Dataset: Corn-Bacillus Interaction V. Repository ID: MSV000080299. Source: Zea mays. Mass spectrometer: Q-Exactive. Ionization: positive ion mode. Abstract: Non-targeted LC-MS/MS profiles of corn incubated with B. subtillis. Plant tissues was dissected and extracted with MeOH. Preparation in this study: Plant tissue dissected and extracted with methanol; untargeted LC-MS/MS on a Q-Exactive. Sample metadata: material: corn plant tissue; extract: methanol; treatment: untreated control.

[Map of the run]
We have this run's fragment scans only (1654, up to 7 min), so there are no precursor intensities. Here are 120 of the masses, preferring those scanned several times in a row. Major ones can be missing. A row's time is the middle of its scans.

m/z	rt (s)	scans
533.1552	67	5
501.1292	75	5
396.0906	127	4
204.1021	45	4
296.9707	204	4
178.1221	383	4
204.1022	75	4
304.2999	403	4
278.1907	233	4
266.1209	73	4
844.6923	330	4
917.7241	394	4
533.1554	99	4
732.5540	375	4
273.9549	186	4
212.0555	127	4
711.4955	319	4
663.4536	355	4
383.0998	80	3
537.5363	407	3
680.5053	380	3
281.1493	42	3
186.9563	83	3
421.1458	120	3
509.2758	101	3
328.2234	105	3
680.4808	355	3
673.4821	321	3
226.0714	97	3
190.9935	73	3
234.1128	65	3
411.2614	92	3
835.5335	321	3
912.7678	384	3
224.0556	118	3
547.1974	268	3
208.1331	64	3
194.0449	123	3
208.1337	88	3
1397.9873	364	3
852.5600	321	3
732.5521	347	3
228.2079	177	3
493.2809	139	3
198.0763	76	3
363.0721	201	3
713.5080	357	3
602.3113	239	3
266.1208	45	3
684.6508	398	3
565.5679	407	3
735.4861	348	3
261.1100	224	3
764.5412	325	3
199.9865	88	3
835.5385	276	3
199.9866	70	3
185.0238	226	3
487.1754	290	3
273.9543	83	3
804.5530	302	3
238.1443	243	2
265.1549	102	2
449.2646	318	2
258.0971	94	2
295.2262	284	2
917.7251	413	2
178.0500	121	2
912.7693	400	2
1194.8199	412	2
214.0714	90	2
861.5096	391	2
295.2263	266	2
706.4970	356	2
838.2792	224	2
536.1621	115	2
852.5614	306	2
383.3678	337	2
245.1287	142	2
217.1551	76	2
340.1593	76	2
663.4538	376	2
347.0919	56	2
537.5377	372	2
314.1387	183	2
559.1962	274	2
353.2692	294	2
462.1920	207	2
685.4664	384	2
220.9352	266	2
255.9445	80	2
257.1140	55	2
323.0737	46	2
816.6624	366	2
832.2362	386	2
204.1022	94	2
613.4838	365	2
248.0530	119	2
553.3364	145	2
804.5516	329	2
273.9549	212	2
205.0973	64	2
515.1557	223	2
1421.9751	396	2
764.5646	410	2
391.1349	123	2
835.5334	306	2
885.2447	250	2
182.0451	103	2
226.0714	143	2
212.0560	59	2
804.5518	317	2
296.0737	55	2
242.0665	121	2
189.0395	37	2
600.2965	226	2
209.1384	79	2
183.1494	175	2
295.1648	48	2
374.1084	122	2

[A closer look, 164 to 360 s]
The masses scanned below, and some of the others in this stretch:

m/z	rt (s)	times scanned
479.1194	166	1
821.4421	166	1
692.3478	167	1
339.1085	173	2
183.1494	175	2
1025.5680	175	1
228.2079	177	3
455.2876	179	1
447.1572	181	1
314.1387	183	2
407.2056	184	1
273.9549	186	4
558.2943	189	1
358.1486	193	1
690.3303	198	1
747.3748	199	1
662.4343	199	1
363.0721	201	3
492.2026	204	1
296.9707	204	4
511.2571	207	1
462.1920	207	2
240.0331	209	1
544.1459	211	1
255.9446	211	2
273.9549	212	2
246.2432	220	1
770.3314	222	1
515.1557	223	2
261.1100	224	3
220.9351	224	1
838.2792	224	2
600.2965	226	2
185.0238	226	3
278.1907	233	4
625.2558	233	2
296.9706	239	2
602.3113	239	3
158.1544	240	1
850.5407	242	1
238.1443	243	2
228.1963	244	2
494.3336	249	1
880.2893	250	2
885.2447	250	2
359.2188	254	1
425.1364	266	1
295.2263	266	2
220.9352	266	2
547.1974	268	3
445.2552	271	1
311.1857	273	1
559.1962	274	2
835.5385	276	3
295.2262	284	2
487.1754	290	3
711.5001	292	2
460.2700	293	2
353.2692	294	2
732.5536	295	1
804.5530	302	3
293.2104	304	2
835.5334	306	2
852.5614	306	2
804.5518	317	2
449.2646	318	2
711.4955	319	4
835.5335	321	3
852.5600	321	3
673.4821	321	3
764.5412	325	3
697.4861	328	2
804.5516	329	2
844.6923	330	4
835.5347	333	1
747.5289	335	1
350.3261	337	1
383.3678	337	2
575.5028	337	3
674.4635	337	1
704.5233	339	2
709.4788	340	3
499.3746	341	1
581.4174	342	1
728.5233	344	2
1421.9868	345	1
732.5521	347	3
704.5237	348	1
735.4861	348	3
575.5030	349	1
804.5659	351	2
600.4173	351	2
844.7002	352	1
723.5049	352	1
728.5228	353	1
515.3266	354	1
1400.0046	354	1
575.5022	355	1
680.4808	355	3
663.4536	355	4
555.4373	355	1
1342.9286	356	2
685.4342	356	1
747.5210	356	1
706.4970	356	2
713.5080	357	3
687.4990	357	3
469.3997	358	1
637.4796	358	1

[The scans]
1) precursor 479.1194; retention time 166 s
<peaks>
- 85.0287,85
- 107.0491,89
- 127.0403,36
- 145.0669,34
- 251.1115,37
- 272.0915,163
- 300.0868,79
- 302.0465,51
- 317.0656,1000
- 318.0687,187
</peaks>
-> Ion formula C22H23O12+; adduct and structure open. Class: Flavonoids.
Annotated peaks:
  m/z 317.0656 C16H13O7+ (C6H10O5 lost)
  m/z 107.0491 C7H7O+
  m/z 85.0287 C4H5O2+

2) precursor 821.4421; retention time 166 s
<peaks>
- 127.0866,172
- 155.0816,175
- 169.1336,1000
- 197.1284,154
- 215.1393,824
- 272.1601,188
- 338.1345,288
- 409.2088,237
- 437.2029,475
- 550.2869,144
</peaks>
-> Likely formula C38H60N8O12 ([M+H]+, ion C38H61N8O12+).
Annotated peaks:
  m/z 338.1345 C15H20N3O6+
  m/z 272.1601 C12H22N3O4+
  m/z 215.1393 C10H19N2O3+
  m/z 197.1284 C10H17N2O2+
  m/z 169.1336 C9H17N2O+
  m/z 155.0816 C7H11N2O2+
  m/z 127.0866 C6H11N2O+
Possible structures for C38H60N8O12 [M+H]+ (probability):
  CC(C)CC(NC(=O)C(NC(=O)C1CCCN1C(=O)C(CCC(=O)O)NC(=O)C1CCC(=O)N1)C(C)C)C(=O)NCC(=O)N1CCCC1C(=O)NC(C(=O)O)C(C)C (in silico) 20%
  something else 80%

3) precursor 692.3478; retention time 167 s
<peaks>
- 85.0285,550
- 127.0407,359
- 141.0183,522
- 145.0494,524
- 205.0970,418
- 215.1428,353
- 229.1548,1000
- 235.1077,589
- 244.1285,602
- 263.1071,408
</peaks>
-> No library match. No formula scored well. Low-mass fragments fit 85.0285 C4H5O2+.

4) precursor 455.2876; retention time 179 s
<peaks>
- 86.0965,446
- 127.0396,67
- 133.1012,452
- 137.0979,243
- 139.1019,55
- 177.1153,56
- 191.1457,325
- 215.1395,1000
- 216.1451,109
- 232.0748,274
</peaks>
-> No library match. No formula scored well. Low-mass fragments fit 133.1012 C10H13+, 127.0396 C6H7O3+, 86.0965 C5H12N+. Commonly read as 86.0965 (leucine or isoleucine immonium), though other structures fit.

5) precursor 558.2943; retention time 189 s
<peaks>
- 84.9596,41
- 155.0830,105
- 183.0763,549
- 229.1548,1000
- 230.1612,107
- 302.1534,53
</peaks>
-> Ion formula C28H40N5O7+; adduct and structure open.
Annotated peaks:
  m/z 302.1534 C21H20NO+
  m/z 230.1612 C9H20N5O2+
  m/z 229.1548 C11H21N2O3+
  m/z 183.0763 C8H11N2O3+

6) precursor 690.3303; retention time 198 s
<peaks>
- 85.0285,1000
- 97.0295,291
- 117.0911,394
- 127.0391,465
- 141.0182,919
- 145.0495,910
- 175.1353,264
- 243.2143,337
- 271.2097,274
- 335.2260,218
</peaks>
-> Ion formula C32H52NO15+; adduct and structure open.
Annotated peaks:
  m/z 335.2260 C23H29NO+•
  m/z 175.1353 C12H17N+•
  m/z 145.0495 C6H9O4+
  m/z 141.0182 C6H5O4+
  m/z 127.0391 C6H7O3+
  m/z 117.0911 C6H13O2+
  m/z 85.0285 C4H5O2+

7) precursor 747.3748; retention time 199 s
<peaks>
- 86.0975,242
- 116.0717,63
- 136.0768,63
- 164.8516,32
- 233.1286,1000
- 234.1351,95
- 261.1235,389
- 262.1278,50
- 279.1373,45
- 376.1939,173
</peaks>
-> Ion formula C39H51N6O9+; adduct and structure open.
Annotated peaks:
  m/z 279.1373 C19H19O2+
  m/z 261.1235 C14H17N2O3+
  m/z 234.1351 C11H16N5O+
  m/z 233.1286 C13H17N2O2+
  m/z 116.0717 C5H10NO2+
  m/z 86.0975 C5H12N+

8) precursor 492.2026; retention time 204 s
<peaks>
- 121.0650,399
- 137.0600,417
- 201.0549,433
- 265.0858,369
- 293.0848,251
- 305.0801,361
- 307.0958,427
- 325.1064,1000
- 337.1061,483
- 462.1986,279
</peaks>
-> Ion formula C28H30NO7+; adduct and structure open. Class: 2-arylbenzofuran flavonoids.
Annotated peaks:
  m/z 337.1061 C20H17O5+ (C8H13NO2 lost)
  m/z 325.1064 C19H17O5+ (C9H13NO2 lost)
  m/z 307.0958 C19H15O4+ (C9H15NO3 lost)
  m/z 305.0801 C19H13O4+ (C9H17NO3 lost)
  m/z 265.0858 C17H13O3+
  m/z 201.0549 C12H9O3+
  m/z 137.0600 C8H9O2+
  m/z 121.0650 C8H9O+

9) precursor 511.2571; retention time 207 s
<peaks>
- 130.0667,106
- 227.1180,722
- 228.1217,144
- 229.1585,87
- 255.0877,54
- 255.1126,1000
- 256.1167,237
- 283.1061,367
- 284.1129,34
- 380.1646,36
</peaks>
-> Likely formula C27H34N4O6 ([M+H]+, ion C27H35N4O6+).
Annotated peaks:
  m/z 283.1061 C13H17NO6+•
  m/z 255.1126 C15H15N2O2+
  m/z 229.1585 C16H21O+
  m/z 227.1180 C14H15N2O+

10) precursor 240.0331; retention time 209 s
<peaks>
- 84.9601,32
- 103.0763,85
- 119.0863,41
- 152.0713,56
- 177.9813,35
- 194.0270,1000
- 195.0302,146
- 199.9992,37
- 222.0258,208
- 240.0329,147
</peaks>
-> Likely formula C10H9NO4S ([M+H]+, ion C10H10NO4S+).
Annotated peaks:
  m/z 240.0329 precursor
  m/z 194.0270 C9H8NO2S+ (CH2O2 lost)
  m/z 152.0713 C8H10NO2+ (C2O2S lost)

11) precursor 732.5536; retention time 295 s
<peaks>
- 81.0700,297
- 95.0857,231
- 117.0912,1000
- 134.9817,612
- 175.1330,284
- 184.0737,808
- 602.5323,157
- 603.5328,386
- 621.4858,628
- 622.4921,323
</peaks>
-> Precursor ion composition C40H79NO8P+; no structure assigned.
Annotated peaks:
  m/z 621.4858 C34H70O7P+ (C6H9NO lost)
  m/z 603.5328 C39H71O4+
  m/z 184.0737 C5H15NO4P+
  m/z 175.1330 C9H19O3+
  m/z 117.0912 C6H13O2+
  m/z 95.0857 C7H11+
  m/z 81.0700 C6H9+

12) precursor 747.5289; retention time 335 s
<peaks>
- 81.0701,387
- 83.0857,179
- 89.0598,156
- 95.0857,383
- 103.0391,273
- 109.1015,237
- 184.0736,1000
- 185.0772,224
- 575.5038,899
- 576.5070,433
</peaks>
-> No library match. Formula candidates: C39H76N2O9P+ 0.13. Low-mass fragments fit 109.1015 C8H13+, 103.0391 C4H7O3+, 95.0857 C7H11+, 89.0598 C4H9O2+, 83.0857 C6H11+, 81.0701 C6H9+. Commonly read as 89.0598 (polyethylene glycol unit), though other structures fit.

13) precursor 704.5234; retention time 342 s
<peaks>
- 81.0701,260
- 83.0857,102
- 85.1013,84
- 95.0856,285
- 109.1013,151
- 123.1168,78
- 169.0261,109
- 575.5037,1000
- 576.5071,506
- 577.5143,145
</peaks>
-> [M+NH4]+ of C38H71O8P; a weak lead is CCCCCC=CCC=CCCCCCCCC(=O)OC(COC(=O)CCCCCCCCCCCCCCC)COP(=O)(O)OC or something close to it.
Annotated peaks:
  m/z 575.5037 C37H67O4+
  m/z 169.0261 C4H10O5P+
  m/z 123.1168 C9H15+
  m/z 109.1013 C8H13+
  m/z 95.0856 C7H11+
  m/z 85.1013 C6H13+
  m/z 83.0857 C6H11+
  m/z 81.0701 C6H9+

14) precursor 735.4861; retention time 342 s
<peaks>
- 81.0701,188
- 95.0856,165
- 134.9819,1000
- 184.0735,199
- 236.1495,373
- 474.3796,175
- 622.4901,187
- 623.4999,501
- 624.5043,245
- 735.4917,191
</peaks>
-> Ion formula probably C40H71NaO8P+. The selected precursor is its M+2 isotope peak.

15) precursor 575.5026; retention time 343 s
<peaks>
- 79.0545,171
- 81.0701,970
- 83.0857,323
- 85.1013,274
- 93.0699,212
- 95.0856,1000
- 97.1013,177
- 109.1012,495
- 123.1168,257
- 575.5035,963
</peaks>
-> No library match. Formula candidates: C37H67O4+ 0.88. If C37H67O4+: peaks explained: 123.1168 C9H15+, 109.1012 C8H13+, 97.1013 C7H13+, 95.0856 C7H11+, 93.0699 C7H9+, 85.1013 C6H13+, 83.0857 C6H11+, 81.0701 C6H9+, 79.0545 C6H7+.

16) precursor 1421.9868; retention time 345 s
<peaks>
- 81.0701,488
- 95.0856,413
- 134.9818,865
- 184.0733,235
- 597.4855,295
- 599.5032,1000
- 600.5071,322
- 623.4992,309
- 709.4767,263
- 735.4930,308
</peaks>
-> Ion formula probably C80H143O16P2+. This ion alone may not settle the call. Much of the strong signal is not assigned to this ion.

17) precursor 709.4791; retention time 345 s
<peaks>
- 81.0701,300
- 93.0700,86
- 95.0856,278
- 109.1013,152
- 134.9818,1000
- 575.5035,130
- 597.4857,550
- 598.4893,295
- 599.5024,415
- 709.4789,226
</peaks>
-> Likely formula C38H71O8P ([M+Na]+, ion C38H71NaO8P+).
Annotated peaks:
  m/z 709.4789 precursor
  m/z 599.5024 C37H68NaO4+ (CH3O4P lost)
  m/z 134.9818 CH5NaO4P+
  m/z 109.1013 C8H13+
  m/z 95.0856 C7H11+
  m/z 93.0700 C7H9+
  m/z 81.0701 C6H9+
Possible structures for C38H71O8P [M+Na]+ (probability):
  CCCCCC=CCC=CCCCCCCCC(=O)OC(COC(=O)CCCCCCCCCCCCCCC)COP(=O)(O)OC 21%
  CCCC=CCC=CCCCCCCCC(=O)OC(COC(=O)CCCCCCCCCCCCCCCCC)COP(=O)(O)OC 4%
  CCCCCC=CCC=CCCCCCCCCCC(=O)OC(COC(=O)CCCCCCCCCCCCC)COP(=O)(O)OC 3%
  CCCCCCC=CCC=CCCCCCCCC(=O)OC(COC(=O)CCCCCCCCCCCCCC)COP(=O)(O)OC 3%
  something else 69%

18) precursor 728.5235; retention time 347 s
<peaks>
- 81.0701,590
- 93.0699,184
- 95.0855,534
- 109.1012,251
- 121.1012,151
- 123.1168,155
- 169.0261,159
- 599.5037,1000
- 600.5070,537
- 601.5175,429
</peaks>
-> Ion formula probably C40H75NO8P+.
Annotated peaks:
  m/z 601.5175 C39H69O4+ (CH6NO4P lost)
  m/z 599.5037 C39H67O4+
  m/z 169.0261 C4H10O5P+
  m/z 123.1168 C9H15+
  m/z 121.1012 C9H13+
  m/z 109.1012 C8H13+
  m/z 95.0855 C7H11+
  m/z 93.0699 C7H9+
  m/z 81.0701 C6H9+

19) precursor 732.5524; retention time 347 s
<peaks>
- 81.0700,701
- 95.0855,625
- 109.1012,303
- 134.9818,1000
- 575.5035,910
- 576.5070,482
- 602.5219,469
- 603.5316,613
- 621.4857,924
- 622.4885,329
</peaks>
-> Ion formula probably C40H79NO8P+.
Annotated peaks:
  m/z 621.4857 C34H70O7P+ (C6H9NO lost)
  m/z 575.5035 C37H67O4+
  m/z 109.1012 C8H13+
  m/z 95.0855 C7H11+
  m/z 81.0700 C6H9+

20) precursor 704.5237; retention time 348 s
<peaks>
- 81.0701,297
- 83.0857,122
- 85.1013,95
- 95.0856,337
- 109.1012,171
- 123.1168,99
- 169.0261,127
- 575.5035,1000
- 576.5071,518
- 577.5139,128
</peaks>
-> Likely formula C38H71O8P ([M+NH4]+, ion C38H75NO8P+). Class: Glycerophospholipids.
Annotated peaks:
  m/z 575.5035 C37H67O4+
  m/z 169.0261 C4H10O5P+
  m/z 123.1168 C9H15+
  m/z 109.1012 C8H13+
  m/z 95.0856 C7H11+
  m/z 85.1013 C6H13+
  m/z 83.0857 C6H11+
  m/z 81.0701 C6H9+

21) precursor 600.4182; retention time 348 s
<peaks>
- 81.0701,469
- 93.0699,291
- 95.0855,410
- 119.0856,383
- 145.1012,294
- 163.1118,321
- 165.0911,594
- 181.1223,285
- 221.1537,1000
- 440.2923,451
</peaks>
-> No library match. Formula candidates: C36H59NO4P+ 0.24. Low-mass fragments fit 163.1118 C11H15O+, 145.1012 C11H13+, 119.0856 C9H11+, 95.0855 C7H11+, 93.0699 C7H9+, 81.0701 C6H9+.

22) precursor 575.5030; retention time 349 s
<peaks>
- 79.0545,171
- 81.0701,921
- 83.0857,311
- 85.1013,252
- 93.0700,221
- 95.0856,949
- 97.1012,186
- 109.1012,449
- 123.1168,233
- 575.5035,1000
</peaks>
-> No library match. Formula candidates: C37H67O4+ 0.85. If C37H67O4+: fragments: 123.1168 C9H15+, 109.1012 C8H13+, 97.1012 C7H13+, 95.0856 C7H11+, 93.0700 C7H9+, 85.1013 C6H13+, 83.0857 C6H11+, 81.0701 C6H9+, 79.0545 C6H7+.

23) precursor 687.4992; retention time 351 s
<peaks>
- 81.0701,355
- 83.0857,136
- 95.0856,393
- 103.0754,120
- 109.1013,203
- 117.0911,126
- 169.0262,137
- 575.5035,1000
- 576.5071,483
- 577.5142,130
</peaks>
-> Likely formula C38H71O8P ([M+H]+, ion C38H72O8P+).
Annotated peaks:
  m/z 575.5035 C37H67O4+ (CH5O4P lost)
  m/z 169.0262 C4H10O5P+
  m/z 117.0911 C6H13O2+
  m/z 109.1013 C8H13+
  m/z 103.0754 C5H11O2+
  m/z 95.0856 C7H11+
  m/z 83.0857 C6H11+
  m/z 81.0701 C6H9+
Possible structures for C38H71O8P [M+H]+ (probability):
  CCCCCC=CCC=CCCCCCCCC(=O)OC(COC(=O)CCCCCCCCCCCCCCC)COP(=O)(O)OC 21%
  CCCCCCCC=CCCCCCCCC(=O)OCC(COP(=O)(O)OC)OC(=O)CCCCCCCC=CCCCCCCC 5%
  something else 74%

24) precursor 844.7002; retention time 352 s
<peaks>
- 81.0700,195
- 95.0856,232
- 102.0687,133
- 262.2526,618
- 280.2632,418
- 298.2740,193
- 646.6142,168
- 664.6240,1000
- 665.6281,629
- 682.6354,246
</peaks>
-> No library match. No formula scored well. Low-mass fragments fit 95.0856 C7H11+, 81.0700 C6H9+.

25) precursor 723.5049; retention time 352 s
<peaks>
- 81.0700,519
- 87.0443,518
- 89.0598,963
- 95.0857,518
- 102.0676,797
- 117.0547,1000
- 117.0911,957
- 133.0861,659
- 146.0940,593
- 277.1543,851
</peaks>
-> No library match. No formula scored well. Low-mass fragments fit 133.0861 C6H13O3+, 117.0911 C6H13O2+, 117.0547 C5H9O3+, 95.0857 C7H11+, 89.0598 C4H9O2+, 87.0443 C4H7O2+, 81.0700 C6H9+. Commonly read as 133.0861 (polyethylene glycol unit), 89.0598 (polyethylene glycol unit), though other structures fit.

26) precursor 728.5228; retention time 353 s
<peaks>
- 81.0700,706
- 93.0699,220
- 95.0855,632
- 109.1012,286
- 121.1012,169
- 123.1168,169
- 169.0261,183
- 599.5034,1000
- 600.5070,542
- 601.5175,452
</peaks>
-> Ion formula probably C40H75NO8P+.
Annotated peaks:
  m/z 601.5175 C39H69O4+ (CH6NO4P lost)
  m/z 599.5034 C39H67O4+
  m/z 169.0261 C4H10O5P+
  m/z 123.1168 C9H15+
  m/z 121.1012 C9H13+
  m/z 109.1012 C8H13+
  m/z 95.0855 C7H11+
  m/z 93.0699 C7H9+
  m/z 81.0700 C6H9+

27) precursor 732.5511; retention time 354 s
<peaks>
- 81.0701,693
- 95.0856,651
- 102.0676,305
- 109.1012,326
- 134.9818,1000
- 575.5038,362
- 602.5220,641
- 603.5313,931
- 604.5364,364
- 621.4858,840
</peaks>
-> Ion formula probably C40H79NO8P+.
Annotated peaks:
  m/z 621.4858 C34H70O7P+ (C6H9NO lost)
  m/z 575.5038 C37H67O4+
  m/z 109.1012 C8H13+
  m/z 95.0856 C7H11+
  m/z 81.0701 C6H9+

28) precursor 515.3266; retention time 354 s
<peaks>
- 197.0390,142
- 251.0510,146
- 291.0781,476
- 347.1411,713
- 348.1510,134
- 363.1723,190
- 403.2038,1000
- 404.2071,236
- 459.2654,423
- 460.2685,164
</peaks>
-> Likely formula C31H47O4P ([M+H]+, ion C31H48O4P+).
Annotated peaks:
  m/z 459.2654 C27H40O4P+ (C4H8 lost)
  m/z 403.2038 C23H32O4P+ (C8H16 lost)
  m/z 363.1723 C20H28O4P+ (C11H20 lost)
  m/z 347.1411 C19H24O4P+ (C12H24 lost)
  m/z 291.0781 C15H16O4P+
Possible structures for C31H47O4P [M+H]+ (probability):
  CC(=O)CP(=O)(Oc1ccc(C(C)(C)C)cc1C(C)(C)C)Oc1ccc(C(C)(C)C)cc1C(C)(C)C (in silico) 6%
  CC(C)(C)c1cc2c(c(C(C)(C)C)c1)OP(=O)(O)Oc1c(cc(C(C)(C)C)cc1C(C)(C)C)CCC2 6%
  something else 88%

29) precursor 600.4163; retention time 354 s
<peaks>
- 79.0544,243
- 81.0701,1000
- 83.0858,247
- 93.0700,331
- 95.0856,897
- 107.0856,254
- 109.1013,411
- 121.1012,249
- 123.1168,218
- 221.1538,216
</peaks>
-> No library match. No formula scored well. Low-mass fragments fit 123.1168 C9H15+, 121.1012 C9H13+, 109.1013 C8H13+, 107.0856 C8H11+, 95.0856 C7H11+, 93.0700 C7H9+, 83.0858 C6H11+, 81.0701 C6H9+, 79.0544 C6H7+.

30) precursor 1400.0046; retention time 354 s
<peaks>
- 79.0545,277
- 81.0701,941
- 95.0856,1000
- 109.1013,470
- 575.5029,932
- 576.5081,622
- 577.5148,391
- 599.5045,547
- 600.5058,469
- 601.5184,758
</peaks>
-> Ion formula probably C76H135N8O15+.

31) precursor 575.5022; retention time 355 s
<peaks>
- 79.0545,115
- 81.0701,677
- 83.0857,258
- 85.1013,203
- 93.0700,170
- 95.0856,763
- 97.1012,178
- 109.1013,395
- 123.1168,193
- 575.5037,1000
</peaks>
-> Ion formula probably C37H67O4+.
Annotated peaks:
  m/z 575.5037 precursor
  m/z 123.1168 C9H15+
  m/z 109.1013 C8H13+
  m/z 97.1012 C7H13+
  m/z 95.0856 C7H11+
  m/z 93.0700 C7H9+
  m/z 85.1013 C6H13+
  m/z 83.0857 C6H11+
  m/z 81.0701 C6H9+
  m/z 79.0545 C6H7+

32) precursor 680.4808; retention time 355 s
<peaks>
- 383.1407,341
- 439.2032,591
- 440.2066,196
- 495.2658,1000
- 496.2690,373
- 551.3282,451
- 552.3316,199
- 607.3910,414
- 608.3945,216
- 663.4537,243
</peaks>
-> Likely Tris(2,4-di-tert-butylphenyl)phosphate, CC(C)(C)c1ccc(OP(=O)(Oc2ccc(C(C)(C)C)cc2C(C)(C)C)Oc2ccc(C(C)(C)C)cc2C(C)(C)C)c(C(C)(C)C)c1 (C42H63O4P, [M+NH4]+).
Annotated peaks:
  m/z 663.4537 C42H64O4P+ (NH3 lost)
  m/z 607.3910 C38H56O4P+ (C4H11N lost)
  m/z 551.3282 C34H48O4P+ (C8H19N lost)
  m/z 495.2658 C30H40O4P+ (C12H27N lost)
  m/z 439.2032 C26H32O4P+
  m/z 383.1407 C22H24O4P+
Possible structures for C42H63O4P [M+NH4]+ (probability):
  Tris(2,4-di-tert-butylphenyl)phosphate, CC(C)(C)c1ccc(OP(=O)(Oc2ccc(C(C)(C)C)cc2C(C)(C)C)Oc2ccc(C(C)(C)C)cc2C(C)(C)C)c(C(C)(C)C)c1 86%
  something else 14%

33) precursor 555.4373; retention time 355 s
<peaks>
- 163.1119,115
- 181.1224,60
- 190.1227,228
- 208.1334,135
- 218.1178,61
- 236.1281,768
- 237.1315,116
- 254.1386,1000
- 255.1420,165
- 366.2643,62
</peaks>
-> Ion formula probably C31H59N2O6+.
Annotated peaks:
  m/z 366.2643 C21H36NO4+ (C10H23NO2 lost)
  m/z 254.1386 C13H20NO4+
  m/z 236.1281 C13H18NO3+
  m/z 218.1178 C13H16NO2+
  m/z 208.1334 C12H18NO2+
  m/z 190.1227 C12H16NO+
  m/z 181.1224 C11H17O2+
  m/z 163.1119 C11H15O+

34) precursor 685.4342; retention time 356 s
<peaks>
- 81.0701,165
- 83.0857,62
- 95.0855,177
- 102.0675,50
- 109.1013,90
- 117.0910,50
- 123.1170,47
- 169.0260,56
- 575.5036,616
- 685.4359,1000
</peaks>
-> Elutes with scan 32, and the two masses fit one molecule, C42H63O4P, as [M+NH4]+ there and [M+Na]+ here. That would make the ion C42H63NaO4P+.

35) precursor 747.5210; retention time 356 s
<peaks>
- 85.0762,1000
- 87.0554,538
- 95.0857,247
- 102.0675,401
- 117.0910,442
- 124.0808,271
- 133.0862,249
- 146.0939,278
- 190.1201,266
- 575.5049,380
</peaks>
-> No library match. No formula scored well. Low-mass fragments fit 133.0862 C6H13O3+, 117.0910 C6H13O2+, 95.0857 C7H11+, 87.0554 C3H7N2O+, 85.0762 C4H9N2+. Commonly read as 133.0862 (polyethylene glycol unit), though other structures fit.

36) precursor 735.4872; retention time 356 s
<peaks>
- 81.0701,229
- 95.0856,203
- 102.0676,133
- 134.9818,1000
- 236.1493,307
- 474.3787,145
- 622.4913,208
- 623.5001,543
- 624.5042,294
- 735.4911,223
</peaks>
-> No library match. No formula scored well. Low-mass fragments fit 95.0856 C7H11+, 81.0701 C6H9+.

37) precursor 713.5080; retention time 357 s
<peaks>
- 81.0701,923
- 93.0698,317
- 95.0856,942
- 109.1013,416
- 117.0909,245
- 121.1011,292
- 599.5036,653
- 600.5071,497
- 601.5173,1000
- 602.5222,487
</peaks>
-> Ion formula probably C40H74O8P+. This ion alone may not settle the call.
Annotated peaks:
  m/z 601.5173 C39H69O4+ (CH5O4P lost)
  m/z 599.5036 C39H67O4+
  m/z 121.1011 C9H13+
  m/z 117.0909 C6H13O2+
  m/z 109.1013 C8H13+
  m/z 95.0856 C7H11+
  m/z 93.0698 C7H9+
  m/z 81.0701 C6H9+

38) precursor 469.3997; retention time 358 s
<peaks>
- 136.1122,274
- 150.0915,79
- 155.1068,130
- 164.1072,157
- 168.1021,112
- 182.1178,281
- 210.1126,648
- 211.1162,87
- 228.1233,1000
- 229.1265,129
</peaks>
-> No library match. Formula candidates: C27H53N2O4+ 0.47. Low-mass fragments fit 164.1072 C10H14NO+, 155.1068 C9H15O2+, 150.0915 C9H12NO+, 136.1122 C9H14N+.

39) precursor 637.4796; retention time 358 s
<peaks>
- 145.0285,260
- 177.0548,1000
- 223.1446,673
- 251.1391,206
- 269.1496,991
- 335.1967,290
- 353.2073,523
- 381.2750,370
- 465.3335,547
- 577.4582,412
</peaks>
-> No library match. No formula scored well. Precursor loses C2H4O2 to 577.4582.

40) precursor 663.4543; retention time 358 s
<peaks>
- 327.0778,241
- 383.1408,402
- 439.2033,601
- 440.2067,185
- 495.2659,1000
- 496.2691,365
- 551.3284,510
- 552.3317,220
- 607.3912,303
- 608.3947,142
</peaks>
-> Appears at about the same time as scan 32, and the two masses fit one molecule, C42H63O4P, as [M+NH4]+ there and [M+H]+ here. C42H63O4P, seen as [M+H]+. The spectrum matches Tris(2,4-di-tert-butylphenyl)phosphate, CC(C)(C)c1ccc(OP(=O)(Oc2ccc(C(C)(C)C)cc2C(C)(C)C)Oc2ccc(C(C)(C)C)cc2C(C)(C)C)c(C(C)(C)C)c1 (MSI level 2).
Annotated peaks:
  m/z 607.3912 C38H56O4P+ (C4H8 lost)
  m/z 551.3284 C34H48O4P+ (C8H16 lost)
  m/z 495.2659 C30H40O4P+ (C12H24 lost)
  m/z 439.2033 C26H32O4P+
  m/z 383.1408 C22H24O4P+
  m/z 327.0778 C18H16O4P+

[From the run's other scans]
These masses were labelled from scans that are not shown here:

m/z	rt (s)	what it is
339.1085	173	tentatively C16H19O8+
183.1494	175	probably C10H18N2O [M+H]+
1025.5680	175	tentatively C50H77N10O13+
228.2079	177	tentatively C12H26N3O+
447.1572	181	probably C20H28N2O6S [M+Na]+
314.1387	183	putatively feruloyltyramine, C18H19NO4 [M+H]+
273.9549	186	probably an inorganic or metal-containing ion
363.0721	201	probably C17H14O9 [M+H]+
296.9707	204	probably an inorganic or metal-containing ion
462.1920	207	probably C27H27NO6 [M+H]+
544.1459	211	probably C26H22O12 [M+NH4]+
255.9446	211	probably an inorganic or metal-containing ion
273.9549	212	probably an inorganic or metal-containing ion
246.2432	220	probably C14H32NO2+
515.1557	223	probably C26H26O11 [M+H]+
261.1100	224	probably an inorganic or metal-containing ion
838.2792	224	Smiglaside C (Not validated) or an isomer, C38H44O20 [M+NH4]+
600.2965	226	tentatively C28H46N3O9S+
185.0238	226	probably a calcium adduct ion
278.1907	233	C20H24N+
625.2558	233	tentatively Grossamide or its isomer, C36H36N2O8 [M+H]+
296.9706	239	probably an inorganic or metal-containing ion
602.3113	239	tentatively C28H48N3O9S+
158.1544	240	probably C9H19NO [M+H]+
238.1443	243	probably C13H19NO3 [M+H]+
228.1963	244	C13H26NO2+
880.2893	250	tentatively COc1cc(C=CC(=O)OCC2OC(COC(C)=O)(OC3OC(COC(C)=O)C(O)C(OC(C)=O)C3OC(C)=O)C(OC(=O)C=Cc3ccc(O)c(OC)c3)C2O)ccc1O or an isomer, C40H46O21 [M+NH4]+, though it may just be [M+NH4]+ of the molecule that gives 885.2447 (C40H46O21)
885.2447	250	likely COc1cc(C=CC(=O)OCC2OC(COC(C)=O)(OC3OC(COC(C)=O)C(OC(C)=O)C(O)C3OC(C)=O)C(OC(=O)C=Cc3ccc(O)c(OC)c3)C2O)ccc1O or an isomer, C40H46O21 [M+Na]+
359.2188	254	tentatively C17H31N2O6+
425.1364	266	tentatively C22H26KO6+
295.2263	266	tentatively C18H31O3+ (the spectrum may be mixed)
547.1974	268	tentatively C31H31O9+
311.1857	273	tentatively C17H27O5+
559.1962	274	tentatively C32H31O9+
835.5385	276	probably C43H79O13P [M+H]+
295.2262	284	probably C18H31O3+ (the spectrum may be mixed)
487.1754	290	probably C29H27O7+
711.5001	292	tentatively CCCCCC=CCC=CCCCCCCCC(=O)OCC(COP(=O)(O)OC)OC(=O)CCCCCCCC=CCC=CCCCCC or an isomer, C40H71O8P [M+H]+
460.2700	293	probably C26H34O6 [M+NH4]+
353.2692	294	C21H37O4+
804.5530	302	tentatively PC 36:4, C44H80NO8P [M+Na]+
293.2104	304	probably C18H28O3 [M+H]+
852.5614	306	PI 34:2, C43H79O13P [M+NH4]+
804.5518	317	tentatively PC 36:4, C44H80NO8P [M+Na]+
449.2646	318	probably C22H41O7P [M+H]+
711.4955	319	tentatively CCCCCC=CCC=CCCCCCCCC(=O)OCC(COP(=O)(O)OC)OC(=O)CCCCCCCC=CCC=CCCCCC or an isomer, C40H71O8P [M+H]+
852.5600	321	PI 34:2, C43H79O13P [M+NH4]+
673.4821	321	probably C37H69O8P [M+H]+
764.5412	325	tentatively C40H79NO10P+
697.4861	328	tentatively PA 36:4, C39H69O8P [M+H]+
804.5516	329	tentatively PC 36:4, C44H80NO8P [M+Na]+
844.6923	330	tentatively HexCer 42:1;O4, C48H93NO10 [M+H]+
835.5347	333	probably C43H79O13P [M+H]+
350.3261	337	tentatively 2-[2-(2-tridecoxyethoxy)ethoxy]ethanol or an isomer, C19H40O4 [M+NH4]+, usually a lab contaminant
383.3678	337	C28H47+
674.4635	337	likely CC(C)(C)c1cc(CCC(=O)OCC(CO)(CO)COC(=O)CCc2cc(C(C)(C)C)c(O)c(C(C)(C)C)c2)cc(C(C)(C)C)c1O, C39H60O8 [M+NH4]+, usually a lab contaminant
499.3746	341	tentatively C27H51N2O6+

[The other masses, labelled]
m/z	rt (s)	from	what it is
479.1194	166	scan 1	C22H23O12+
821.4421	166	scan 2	probably C38H60N8O12 [M+H]+
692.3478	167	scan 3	no label
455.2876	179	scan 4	no label
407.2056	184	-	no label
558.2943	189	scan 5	C28H40N5O7+
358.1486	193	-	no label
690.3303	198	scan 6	C32H52NO15+
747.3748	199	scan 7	C39H51N6O9+
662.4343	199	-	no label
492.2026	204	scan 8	C28H30NO7+
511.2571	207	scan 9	probably C27H34N4O6 [M+H]+
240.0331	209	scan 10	probably C10H9NO4S [M+H]+
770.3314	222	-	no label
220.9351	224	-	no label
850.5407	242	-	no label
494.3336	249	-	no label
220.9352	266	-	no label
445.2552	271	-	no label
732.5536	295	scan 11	C40H79NO8P+
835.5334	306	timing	probably [M+H]+ of the molecule that gives 852.5614 (PI 34:2)
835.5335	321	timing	probably [M+H]+ of the molecule that gives 852.5600 (PI 34:2)
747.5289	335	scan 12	no label
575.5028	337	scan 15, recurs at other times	no label (perhaps background, or a peak's tail)
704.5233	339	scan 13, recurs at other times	tentatively CCCCCC=CCC=CCCCCCCCC(=O)OC(COC(=O)CCCCCCCCCCCCCCC)COP(=O)(O)OC or an isomer, C38H71O8P [M+NH4]+ (perhaps background, or a peak's tail)
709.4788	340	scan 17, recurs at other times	probably C38H71O8P [M+Na]+ (perhaps background, or a peak's tail)
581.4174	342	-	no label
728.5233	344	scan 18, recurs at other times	tentatively C40H75NO8P+ (perhaps background, or a peak's tail)
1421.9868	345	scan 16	tentatively C80H143O16P2+ (the spectrum may be mixed)
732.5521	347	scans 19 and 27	tentatively C40H79NO8P+
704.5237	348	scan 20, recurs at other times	probably C38H71O8P [M+NH4]+ (perhaps background, or a peak's tail)
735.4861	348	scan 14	perhaps an isotope peak of C40H71NaO8P+
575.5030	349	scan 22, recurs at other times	no label (perhaps background, or a peak's tail)
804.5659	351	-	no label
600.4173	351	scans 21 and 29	no label
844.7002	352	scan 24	no label
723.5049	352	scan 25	no label
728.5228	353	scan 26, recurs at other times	tentatively C40H75NO8P+ (perhaps background, or a peak's tail)
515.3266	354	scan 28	probably C31H47O4P [M+H]+
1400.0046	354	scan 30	tentatively C76H135N8O15+
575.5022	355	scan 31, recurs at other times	tentatively C37H67O4+ (perhaps background, or a peak's tail)
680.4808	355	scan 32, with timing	probably [M+NH4]+ of the molecule that gives 663.4536 (putatively Tris(2,4-di-tert-butylphenyl)phosphate), usually a lab contaminant
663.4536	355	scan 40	putatively Tris(2,4-di-tert-butylphenyl)phosphate, C42H63O4P [M+H]+, usually a lab contaminant
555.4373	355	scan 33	tentatively C31H59N2O6+
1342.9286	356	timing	probably [2M+NH4]+ of the molecule that gives 663.4536 (putatively Tris(2,4-di-tert-butylphenyl)phosphate), usually a lab contaminant
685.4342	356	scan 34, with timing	probably [M+Na]+ of the molecule that gives 663.4536 (putatively Tris(2,4-di-tert-butylphenyl)phosphate), usually a lab contaminant
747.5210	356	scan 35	no label
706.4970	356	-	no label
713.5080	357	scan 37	tentatively C40H74O8P+
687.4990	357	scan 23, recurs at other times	probably C38H71O8P [M+H]+ (perhaps background, or a peak's tail)
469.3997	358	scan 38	no label
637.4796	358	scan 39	no label

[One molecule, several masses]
- At 306 s, 2 masses probably come from one molecule, PI 34:2 (C43H79O13P): 852.5614 [M+NH4]+ and 835.5334 [M+H]+.
- At 321 s, 2 masses probably come from one molecule, PI 34:2 (C43H79O13P): 852.5600 [M+NH4]+ and 835.5335 [M+H]+.
- At 355 s, 4 masses probably come from one molecule, putatively Tris(2,4-di-tert-butylphenyl)phosphate (C42H63O4P), usually a lab contaminant: 663.4536 [M+H]+, 685.4342 [M+Na]+, 680.4808 [M+NH4]+ and 1342.9286 [2M+NH4]+.